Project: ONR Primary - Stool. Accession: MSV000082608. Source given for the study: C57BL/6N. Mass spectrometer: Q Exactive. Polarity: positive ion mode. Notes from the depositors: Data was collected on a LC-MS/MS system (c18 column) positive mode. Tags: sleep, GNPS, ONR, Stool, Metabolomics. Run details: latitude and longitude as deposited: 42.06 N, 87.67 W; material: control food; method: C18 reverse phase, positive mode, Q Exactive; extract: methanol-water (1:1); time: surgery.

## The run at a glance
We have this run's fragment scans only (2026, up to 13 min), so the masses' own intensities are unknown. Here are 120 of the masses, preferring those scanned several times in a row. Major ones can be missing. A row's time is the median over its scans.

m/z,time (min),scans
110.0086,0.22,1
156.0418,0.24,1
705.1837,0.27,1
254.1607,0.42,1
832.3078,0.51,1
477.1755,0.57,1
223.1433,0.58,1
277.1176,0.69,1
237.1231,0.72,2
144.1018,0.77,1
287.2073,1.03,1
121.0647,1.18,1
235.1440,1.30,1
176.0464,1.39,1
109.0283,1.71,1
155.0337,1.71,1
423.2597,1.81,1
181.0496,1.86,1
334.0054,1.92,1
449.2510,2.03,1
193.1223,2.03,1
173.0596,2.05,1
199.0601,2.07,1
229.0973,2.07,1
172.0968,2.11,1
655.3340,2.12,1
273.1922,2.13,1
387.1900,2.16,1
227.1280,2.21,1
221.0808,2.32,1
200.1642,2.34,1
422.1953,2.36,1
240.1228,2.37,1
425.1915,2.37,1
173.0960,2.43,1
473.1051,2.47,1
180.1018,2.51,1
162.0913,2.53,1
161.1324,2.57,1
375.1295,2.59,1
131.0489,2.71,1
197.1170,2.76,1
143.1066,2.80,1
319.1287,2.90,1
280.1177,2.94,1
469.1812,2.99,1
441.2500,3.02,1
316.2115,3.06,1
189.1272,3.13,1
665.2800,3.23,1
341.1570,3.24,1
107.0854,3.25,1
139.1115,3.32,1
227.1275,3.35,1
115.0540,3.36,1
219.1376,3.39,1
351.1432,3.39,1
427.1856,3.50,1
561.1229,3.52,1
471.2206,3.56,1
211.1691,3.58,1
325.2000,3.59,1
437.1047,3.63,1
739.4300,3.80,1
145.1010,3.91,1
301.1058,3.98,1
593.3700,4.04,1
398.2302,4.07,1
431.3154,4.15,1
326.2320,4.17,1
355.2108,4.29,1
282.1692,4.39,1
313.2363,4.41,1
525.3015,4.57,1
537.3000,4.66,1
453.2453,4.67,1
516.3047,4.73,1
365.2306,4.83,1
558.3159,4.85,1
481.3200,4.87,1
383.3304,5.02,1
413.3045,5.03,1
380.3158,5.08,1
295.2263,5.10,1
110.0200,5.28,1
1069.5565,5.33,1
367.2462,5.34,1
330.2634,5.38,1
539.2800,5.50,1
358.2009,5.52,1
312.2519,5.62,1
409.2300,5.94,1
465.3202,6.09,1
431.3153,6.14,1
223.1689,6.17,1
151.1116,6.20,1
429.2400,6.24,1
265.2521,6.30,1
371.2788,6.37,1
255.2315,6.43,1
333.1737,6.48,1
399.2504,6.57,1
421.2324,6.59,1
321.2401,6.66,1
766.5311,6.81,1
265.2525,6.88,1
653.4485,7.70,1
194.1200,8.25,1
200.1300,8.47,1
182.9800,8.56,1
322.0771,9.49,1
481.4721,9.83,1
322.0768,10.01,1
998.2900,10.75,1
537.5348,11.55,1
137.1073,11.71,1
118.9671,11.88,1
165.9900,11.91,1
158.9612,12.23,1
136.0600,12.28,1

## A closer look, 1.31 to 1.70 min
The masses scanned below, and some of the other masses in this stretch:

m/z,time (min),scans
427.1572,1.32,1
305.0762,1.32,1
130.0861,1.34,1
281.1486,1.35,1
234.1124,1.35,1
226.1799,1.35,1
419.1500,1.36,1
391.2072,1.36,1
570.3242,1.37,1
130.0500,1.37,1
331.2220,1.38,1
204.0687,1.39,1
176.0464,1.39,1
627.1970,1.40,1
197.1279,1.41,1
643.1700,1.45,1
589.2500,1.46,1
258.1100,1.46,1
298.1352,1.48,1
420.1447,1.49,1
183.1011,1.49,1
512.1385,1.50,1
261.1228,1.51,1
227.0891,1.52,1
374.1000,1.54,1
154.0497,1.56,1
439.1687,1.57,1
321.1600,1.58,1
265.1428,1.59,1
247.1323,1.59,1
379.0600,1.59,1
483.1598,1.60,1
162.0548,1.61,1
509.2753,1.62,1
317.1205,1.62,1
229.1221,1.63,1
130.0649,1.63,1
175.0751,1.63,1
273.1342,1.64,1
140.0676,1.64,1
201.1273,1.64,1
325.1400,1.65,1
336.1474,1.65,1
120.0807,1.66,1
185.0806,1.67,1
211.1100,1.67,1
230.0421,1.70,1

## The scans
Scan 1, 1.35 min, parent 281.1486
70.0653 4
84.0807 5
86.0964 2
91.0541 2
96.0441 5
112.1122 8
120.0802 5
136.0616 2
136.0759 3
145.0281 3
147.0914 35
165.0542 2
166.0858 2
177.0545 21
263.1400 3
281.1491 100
Tentative composition C14H21N2O4+. This scan alone may not settle the call. (p = 0.77).
Peaks:
  70.0653 C4H8N+
  84.0807 C5H10N+
  86.0964 C5H12N+
  91.0541 C7H7+
  96.0441 C5H6NO+
  112.1122 C7H14N+
  120.0802 C8H10N+
  136.0759 C8H10NO+
  145.0281 C9H5O2+
  147.0914 C9H11N2+
  165.0542 C9H9O3+
  166.0858 C9H12NO2+
  177.0545 C10H9O3+
  281.1491 C14H21N2O4+ precursor

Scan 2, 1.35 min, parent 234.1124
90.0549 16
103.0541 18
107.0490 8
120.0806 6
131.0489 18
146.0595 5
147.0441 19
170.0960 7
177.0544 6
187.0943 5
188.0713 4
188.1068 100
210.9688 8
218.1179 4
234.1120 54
Likely formula C13H15NO3 ([M+H]+, ion C13H16NO3+). (p = 0.78).
Ranked candidates for C13H15NO3 [M+H]+:
  2-[[(E)-but-2-enoyl]amino]-3-phenylpropanoic acid, CC=CC(=O)NC(Cc1ccccc1)C(=O)O 0.11
  none of these 0.89
Peaks:
  90.0549 C3H8NO2+
  103.0541 C8H7+
  107.0490 C7H7O+
  120.0806 C8H10N+
  131.0489 C9H7O+
  146.0595 C9H8NO+
  147.0441 C9H7O2+
  170.0960 C12H12N+
  177.0544 C10H9O3+
  188.0713 C11H10NO2+
  188.1068 C12H14NO+
  234.1120 C13H16NO3+ precursor

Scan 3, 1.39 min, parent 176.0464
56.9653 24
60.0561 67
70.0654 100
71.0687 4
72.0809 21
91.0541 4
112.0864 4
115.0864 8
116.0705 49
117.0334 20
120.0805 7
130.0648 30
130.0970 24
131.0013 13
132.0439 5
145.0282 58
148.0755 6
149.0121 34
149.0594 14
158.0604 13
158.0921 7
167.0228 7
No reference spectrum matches. No formula scored well. By mass alone: 116.0705 C5H10NO2+, 72.0809 C4H10N+, 70.0654 C4H8N+. Often a marker: 70.0654 (proline immonium); isomers are possible.

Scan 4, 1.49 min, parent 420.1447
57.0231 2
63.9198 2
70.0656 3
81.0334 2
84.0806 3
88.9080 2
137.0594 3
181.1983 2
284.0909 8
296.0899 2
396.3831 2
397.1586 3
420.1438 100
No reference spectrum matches. Candidate ion formulas, none certain: C19H27NNaO6S+, score 0.17. By mass alone: 84.0806 C5H10N+, 81.0334 C5H5O+, 70.0656 C4H8N+. Often a marker: 84.0806 (lysine or pipecolate immonium), 70.0656 (proline immonium); isomers are possible.

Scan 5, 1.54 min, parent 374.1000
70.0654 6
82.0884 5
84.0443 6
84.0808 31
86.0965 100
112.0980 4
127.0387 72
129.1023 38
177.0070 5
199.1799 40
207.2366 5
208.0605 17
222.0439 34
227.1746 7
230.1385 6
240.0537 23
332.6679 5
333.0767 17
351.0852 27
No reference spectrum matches. No formula scored well. By mass alone: 129.1023 C6H13N2O+, 127.0387 C6H7O3+, 86.0965 C5H12N+, 84.0808 C5H10N+, 84.0443 C4H6NO+, 70.0654 C4H8N+. Often a marker: 86.0965 (leucine or isoleucine immonium), 84.0808 (lysine or pipecolate immonium); isomers are possible.

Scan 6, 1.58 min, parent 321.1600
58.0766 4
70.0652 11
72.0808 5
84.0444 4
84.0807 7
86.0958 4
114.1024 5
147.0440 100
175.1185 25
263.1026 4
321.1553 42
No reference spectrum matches. Candidate ion formulas, none certain: C20H21N2O2+, score 0.26. By mass alone: 84.0807 C5H10N+, 70.0652 C4H8N+.

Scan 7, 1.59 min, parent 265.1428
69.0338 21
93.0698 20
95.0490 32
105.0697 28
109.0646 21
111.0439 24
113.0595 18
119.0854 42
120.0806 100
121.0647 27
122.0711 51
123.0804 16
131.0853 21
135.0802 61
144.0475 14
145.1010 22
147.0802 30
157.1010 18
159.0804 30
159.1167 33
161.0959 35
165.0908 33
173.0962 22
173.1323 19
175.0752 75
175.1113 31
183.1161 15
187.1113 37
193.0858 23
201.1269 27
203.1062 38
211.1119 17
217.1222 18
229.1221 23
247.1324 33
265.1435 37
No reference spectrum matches. No formula scored well. Precursor loses H2O to 247.1324, 2 H2O to 229.1221, CH2O2 + H2O to 201.1269, C6H10O4 to 119.0854. By mass alone: 173.1323 C13H17+, 159.1167 C12H15+, 157.1010 C12H13+, 145.1010 C11H13+, 135.0802 C9H11O+, 131.0853 C10H11+, 123.0804 C8H11O+, 122.0711 C6H8N3+, 121.0647 C8H9O+, 120.0806 C8H10N+, 119.0854 C9H11+, 113.0595 C6H9O2+, 111.0439 C6H7O2+, 109.0646 C7H9O+, 105.0697 C8H9+, 95.0490 C6H7O+, 93.0698 C7H9+, 69.0338 C4H5O+. Often a marker: 120.0806 (phenylalanine immonium); isomers are possible.

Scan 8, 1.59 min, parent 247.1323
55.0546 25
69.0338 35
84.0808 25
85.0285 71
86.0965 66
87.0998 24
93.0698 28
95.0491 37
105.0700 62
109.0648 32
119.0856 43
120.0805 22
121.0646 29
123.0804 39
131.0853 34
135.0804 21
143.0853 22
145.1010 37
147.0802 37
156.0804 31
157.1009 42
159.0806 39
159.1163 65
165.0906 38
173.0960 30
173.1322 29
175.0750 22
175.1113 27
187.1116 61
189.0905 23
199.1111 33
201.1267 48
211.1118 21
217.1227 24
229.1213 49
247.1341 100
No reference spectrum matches. No formula scored well. Precursor loses H2O to 229.1213, CH2O2 to 201.1267, C2H4O2 to 187.1116, C2H2O3 to 173.1322. By mass alone: 173.1322 C13H17+, 159.1163 C12H15+, 157.1009 C12H13+, 145.1010 C11H13+, 143.0853 C11H11+, 135.0804 C9H11O+, 131.0853 C10H11+, 123.0804 C8H11O+, 121.0646 C8H9O+, 119.0856 C9H11+, 109.0648 C7H9O+, 105.0700 C8H9+, 95.0491 C6H7O+, 93.0698 C7H9+, 86.0965 C5H12N+, 85.0285 C4H5O2+, 84.0808 C5H10N+, 69.0338 C4H5O+, 55.0546 C4H7+. Often a marker: 86.0965 (leucine or isoleucine immonium), 84.0808 (lysine or pipecolate immonium); isomers are possible.

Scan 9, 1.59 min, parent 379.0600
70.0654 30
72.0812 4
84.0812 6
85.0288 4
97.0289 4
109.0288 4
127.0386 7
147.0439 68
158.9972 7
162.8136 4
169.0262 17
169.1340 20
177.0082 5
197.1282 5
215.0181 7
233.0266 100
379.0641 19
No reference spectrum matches. No formula scored well. By mass alone: 169.1340 C9H17N2O+, 127.0386 C6H7O3+, 84.0812 C5H10N+, 70.0654 C4H8N+. Often a marker: 70.0654 (proline immonium); isomers are possible.

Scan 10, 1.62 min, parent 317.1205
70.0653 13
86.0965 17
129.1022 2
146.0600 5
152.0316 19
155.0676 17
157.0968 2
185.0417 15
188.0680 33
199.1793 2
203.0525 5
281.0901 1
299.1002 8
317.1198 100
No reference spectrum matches. No formula scored well. Precursor loses C6H10O5 to 155.0676. By mass alone: 157.0968 C7H13N2O2+, 129.1022 C6H13N2O+, 86.0965 C5H12N+, 70.0653 C4H8N+. Often a marker: 86.0965 (leucine or isoleucine immonium), 70.0653 (proline immonium); isomers are possible.

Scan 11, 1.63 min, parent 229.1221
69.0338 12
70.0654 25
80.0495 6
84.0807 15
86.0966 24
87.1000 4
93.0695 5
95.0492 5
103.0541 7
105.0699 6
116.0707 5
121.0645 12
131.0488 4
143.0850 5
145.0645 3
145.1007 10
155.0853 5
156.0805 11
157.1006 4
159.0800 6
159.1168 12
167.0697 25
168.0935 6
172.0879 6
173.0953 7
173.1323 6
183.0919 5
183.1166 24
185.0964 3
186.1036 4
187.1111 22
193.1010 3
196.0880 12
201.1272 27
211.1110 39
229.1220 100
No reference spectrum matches. No formula scored well. Precursor loses H2O to 211.1110, CO to 201.1272, C2H2O to 187.1111, CH2O2 to 183.1166. By mass alone: 173.1323 C13H17+, 159.1168 C12H15+, 157.1006 C12H13+, 156.0805 C11H10N+, 155.0853 C12H11+, 145.1007 C11H13+, 143.0850 C11H11+, 121.0645 C8H9O+, 105.0699 C8H9+, 103.0541 C8H7+, 95.0492 C6H7O+, 93.0695 C7H9+, 86.0966 C5H12N+, 84.0807 C5H10N+, 80.0495 C5H6N+, 70.0654 C4H8N+, 69.0338 C4H5O+. Often a marker: 86.0966 (leucine or isoleucine immonium), 84.0807 (lysine or pipecolate immonium), 70.0654 (proline immonium); isomers are possible.

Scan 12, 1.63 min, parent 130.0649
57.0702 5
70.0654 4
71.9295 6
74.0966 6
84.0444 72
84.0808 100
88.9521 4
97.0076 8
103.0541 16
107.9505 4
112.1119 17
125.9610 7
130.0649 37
Tentative composition C9H8N+. Much of the strong signal is not assigned to this ion.

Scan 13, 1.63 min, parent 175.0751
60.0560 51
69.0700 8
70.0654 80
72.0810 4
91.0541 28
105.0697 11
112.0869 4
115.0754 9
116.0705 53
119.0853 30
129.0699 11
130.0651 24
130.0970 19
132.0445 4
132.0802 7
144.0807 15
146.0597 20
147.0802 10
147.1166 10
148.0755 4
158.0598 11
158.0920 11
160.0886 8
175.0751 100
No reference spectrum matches. No formula scored well. Precursor loses CO to 147.0802, CH2O2 to 129.0699. By mass alone: 130.0970 C5H12N3O+, 130.0651 C9H8N+, 129.0699 C10H9+, 119.0853 C9H11+, 105.0697 C8H9+, 91.0541 C7H7+, 70.0654 C4H8N+, 69.0700 C5H9+. Often a marker: 130.0651 (indole methylene), 91.0541 (benzyl or tropylium), 70.0654 (proline immonium); isomers are possible.

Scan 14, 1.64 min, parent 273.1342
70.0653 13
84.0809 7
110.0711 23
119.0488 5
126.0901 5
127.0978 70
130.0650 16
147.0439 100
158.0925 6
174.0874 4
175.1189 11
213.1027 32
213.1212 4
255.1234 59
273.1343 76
Likely formula C14H16N4O2 ([M+H]+, ion C14H17N4O2+). (p = 0.94). Class: Cinnamic acids and derivatives.
Peaks:
  70.0653 C4H8N+
  84.0809 C5H10N+
  110.0711 C5H8N3+
  119.0488 C8H7O+
  127.0978 C5H11N4+
  130.0650 C9H8N+
  147.0439 C9H7O2+
  158.0925 C6H12N3O2+
  213.1027 C13H13N2O+
  255.1234 C14H15N4O+
  273.1343 C14H17N4O2+ precursor

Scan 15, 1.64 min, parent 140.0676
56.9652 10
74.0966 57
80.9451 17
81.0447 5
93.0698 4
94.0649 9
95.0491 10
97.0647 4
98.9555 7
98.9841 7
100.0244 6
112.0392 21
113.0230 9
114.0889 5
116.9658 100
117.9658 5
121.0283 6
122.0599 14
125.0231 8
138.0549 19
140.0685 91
Tentative composition C5H11NNaO2+. The call may need more than this one scan. Much of the strong signal is not assigned to this ion.

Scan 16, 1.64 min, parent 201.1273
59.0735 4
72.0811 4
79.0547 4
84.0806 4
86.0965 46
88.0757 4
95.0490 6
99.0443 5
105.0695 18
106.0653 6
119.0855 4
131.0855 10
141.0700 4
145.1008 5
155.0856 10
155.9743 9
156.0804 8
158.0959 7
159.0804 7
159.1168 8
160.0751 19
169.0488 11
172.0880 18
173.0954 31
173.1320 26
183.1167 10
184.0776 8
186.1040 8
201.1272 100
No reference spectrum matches. No formula scored well. Precursor loses H2O to 183.1167, CO to 173.1320, C2H4 to 173.0954, C2H6O to 155.0856. By mass alone: 173.1320 C13H17+, 159.1168 C12H15+, 158.0959 C11H12N+, 156.0804 C11H10N+, 155.0856 C12H11+, 145.1008 C11H13+, 141.0700 C11H9+, 131.0855 C10H11+, 119.0855 C9H11+, 105.0695 C8H9+, 95.0490 C6H7O+, 79.0547 C6H7+.

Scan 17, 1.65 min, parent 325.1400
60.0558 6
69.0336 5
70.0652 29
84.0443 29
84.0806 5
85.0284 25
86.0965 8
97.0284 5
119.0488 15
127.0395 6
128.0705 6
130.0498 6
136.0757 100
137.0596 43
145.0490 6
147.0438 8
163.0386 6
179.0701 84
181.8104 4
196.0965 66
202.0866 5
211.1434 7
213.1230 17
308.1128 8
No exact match. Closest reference: Glutamyltyrosine, NC(CCC(O)=NC(Cc1ccc(O)cc1)C(=O)O)C(=O)O ([M+H]+ 311.1238), shifted by +14.0157 (+CH2). Likely C15H20N2O6, observed as [M+H]+. The link is tentative.
Peaks:
  84.0443 C4H6NO+
  119.0488 C8H7O+
  130.0498 C5H8NO3+
  136.0757 C8H10NO+
  137.0596 C8H9O2+
  147.0438 C9H7O2+
  179.0701 C10H11O3+
  196.0965 C10H14NO3+
  202.0866 C12H12NO2+
  308.1128 C15H18NO6+

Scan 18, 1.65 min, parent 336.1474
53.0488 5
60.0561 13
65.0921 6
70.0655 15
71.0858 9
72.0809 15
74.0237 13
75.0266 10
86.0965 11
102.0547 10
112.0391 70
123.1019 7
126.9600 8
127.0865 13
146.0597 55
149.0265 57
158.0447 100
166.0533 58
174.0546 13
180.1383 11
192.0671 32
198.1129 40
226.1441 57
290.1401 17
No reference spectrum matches. Candidate ion formulas, none certain: C14H26NO6S+, score 0.49. By mass alone: 158.0447 C6H8NO4+, 127.0865 C6H11N2O+, 112.0391 C5H6NO2+, 102.0547 C4H8NO2+, 86.0965 C5H12N+, 74.0237 C2H4NO2+, 72.0809 C4H10N+, 71.0858 C5H11+, 70.0655 C4H8N+.

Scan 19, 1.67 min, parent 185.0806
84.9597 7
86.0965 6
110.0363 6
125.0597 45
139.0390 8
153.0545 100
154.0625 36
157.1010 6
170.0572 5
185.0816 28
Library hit: 3,4,5-Trimethoxyphenol; C9H12O4; [M+H]+; COc1cc(O)cc(OC)c1OC.
Peaks:
  125.0597 C7H9O2+
  139.0390 C7H7O3+
  153.0545 C8H9O3+
  154.0625 C8H10O3+•
  185.0816 C9H13O4+ precursor

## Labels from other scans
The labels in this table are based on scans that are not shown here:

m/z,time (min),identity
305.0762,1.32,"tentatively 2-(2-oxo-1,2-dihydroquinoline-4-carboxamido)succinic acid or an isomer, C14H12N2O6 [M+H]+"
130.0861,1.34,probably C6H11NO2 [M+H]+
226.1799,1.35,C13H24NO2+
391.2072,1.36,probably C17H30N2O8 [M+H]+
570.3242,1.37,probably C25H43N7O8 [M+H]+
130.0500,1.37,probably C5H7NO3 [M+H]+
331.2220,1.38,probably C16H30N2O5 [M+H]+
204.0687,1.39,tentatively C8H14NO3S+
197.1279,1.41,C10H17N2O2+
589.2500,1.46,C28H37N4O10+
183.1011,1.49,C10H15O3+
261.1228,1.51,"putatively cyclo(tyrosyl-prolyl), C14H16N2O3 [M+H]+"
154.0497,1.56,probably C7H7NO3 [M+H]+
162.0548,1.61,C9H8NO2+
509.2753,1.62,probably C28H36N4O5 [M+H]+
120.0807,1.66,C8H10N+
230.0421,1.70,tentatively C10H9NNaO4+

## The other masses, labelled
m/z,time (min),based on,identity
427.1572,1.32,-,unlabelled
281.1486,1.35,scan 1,tentatively C14H21N2O4+
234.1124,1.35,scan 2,probably C13H15NO3 [M+H]+
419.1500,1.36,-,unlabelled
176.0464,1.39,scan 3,unlabelled
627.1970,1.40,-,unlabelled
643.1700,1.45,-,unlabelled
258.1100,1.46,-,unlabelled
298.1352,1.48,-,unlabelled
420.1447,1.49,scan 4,unlabelled
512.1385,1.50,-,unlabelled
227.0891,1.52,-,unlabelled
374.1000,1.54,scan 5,unlabelled
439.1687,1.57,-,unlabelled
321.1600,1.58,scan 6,unlabelled
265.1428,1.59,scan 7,unlabelled
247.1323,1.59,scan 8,unlabelled
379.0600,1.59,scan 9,unlabelled
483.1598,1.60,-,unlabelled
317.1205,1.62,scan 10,unlabelled
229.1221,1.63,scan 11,unlabelled
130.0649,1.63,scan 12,tentatively C9H8N+ (the spectrum may be mixed)
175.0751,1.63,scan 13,unlabelled
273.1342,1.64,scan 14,probably C14H16N4O2 [M+H]+
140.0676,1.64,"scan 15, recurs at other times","tentatively C5H11NNaO2+ (the spectrum may be mixed) (perhaps background, or a peak's tail)"
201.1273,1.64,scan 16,unlabelled
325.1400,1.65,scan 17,probably C15H20N2O6 [M+H]+
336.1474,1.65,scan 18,unlabelled
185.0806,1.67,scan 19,"putatively 3,4,5-Trimethoxyphenol, C9H12O4 [M+H]+"
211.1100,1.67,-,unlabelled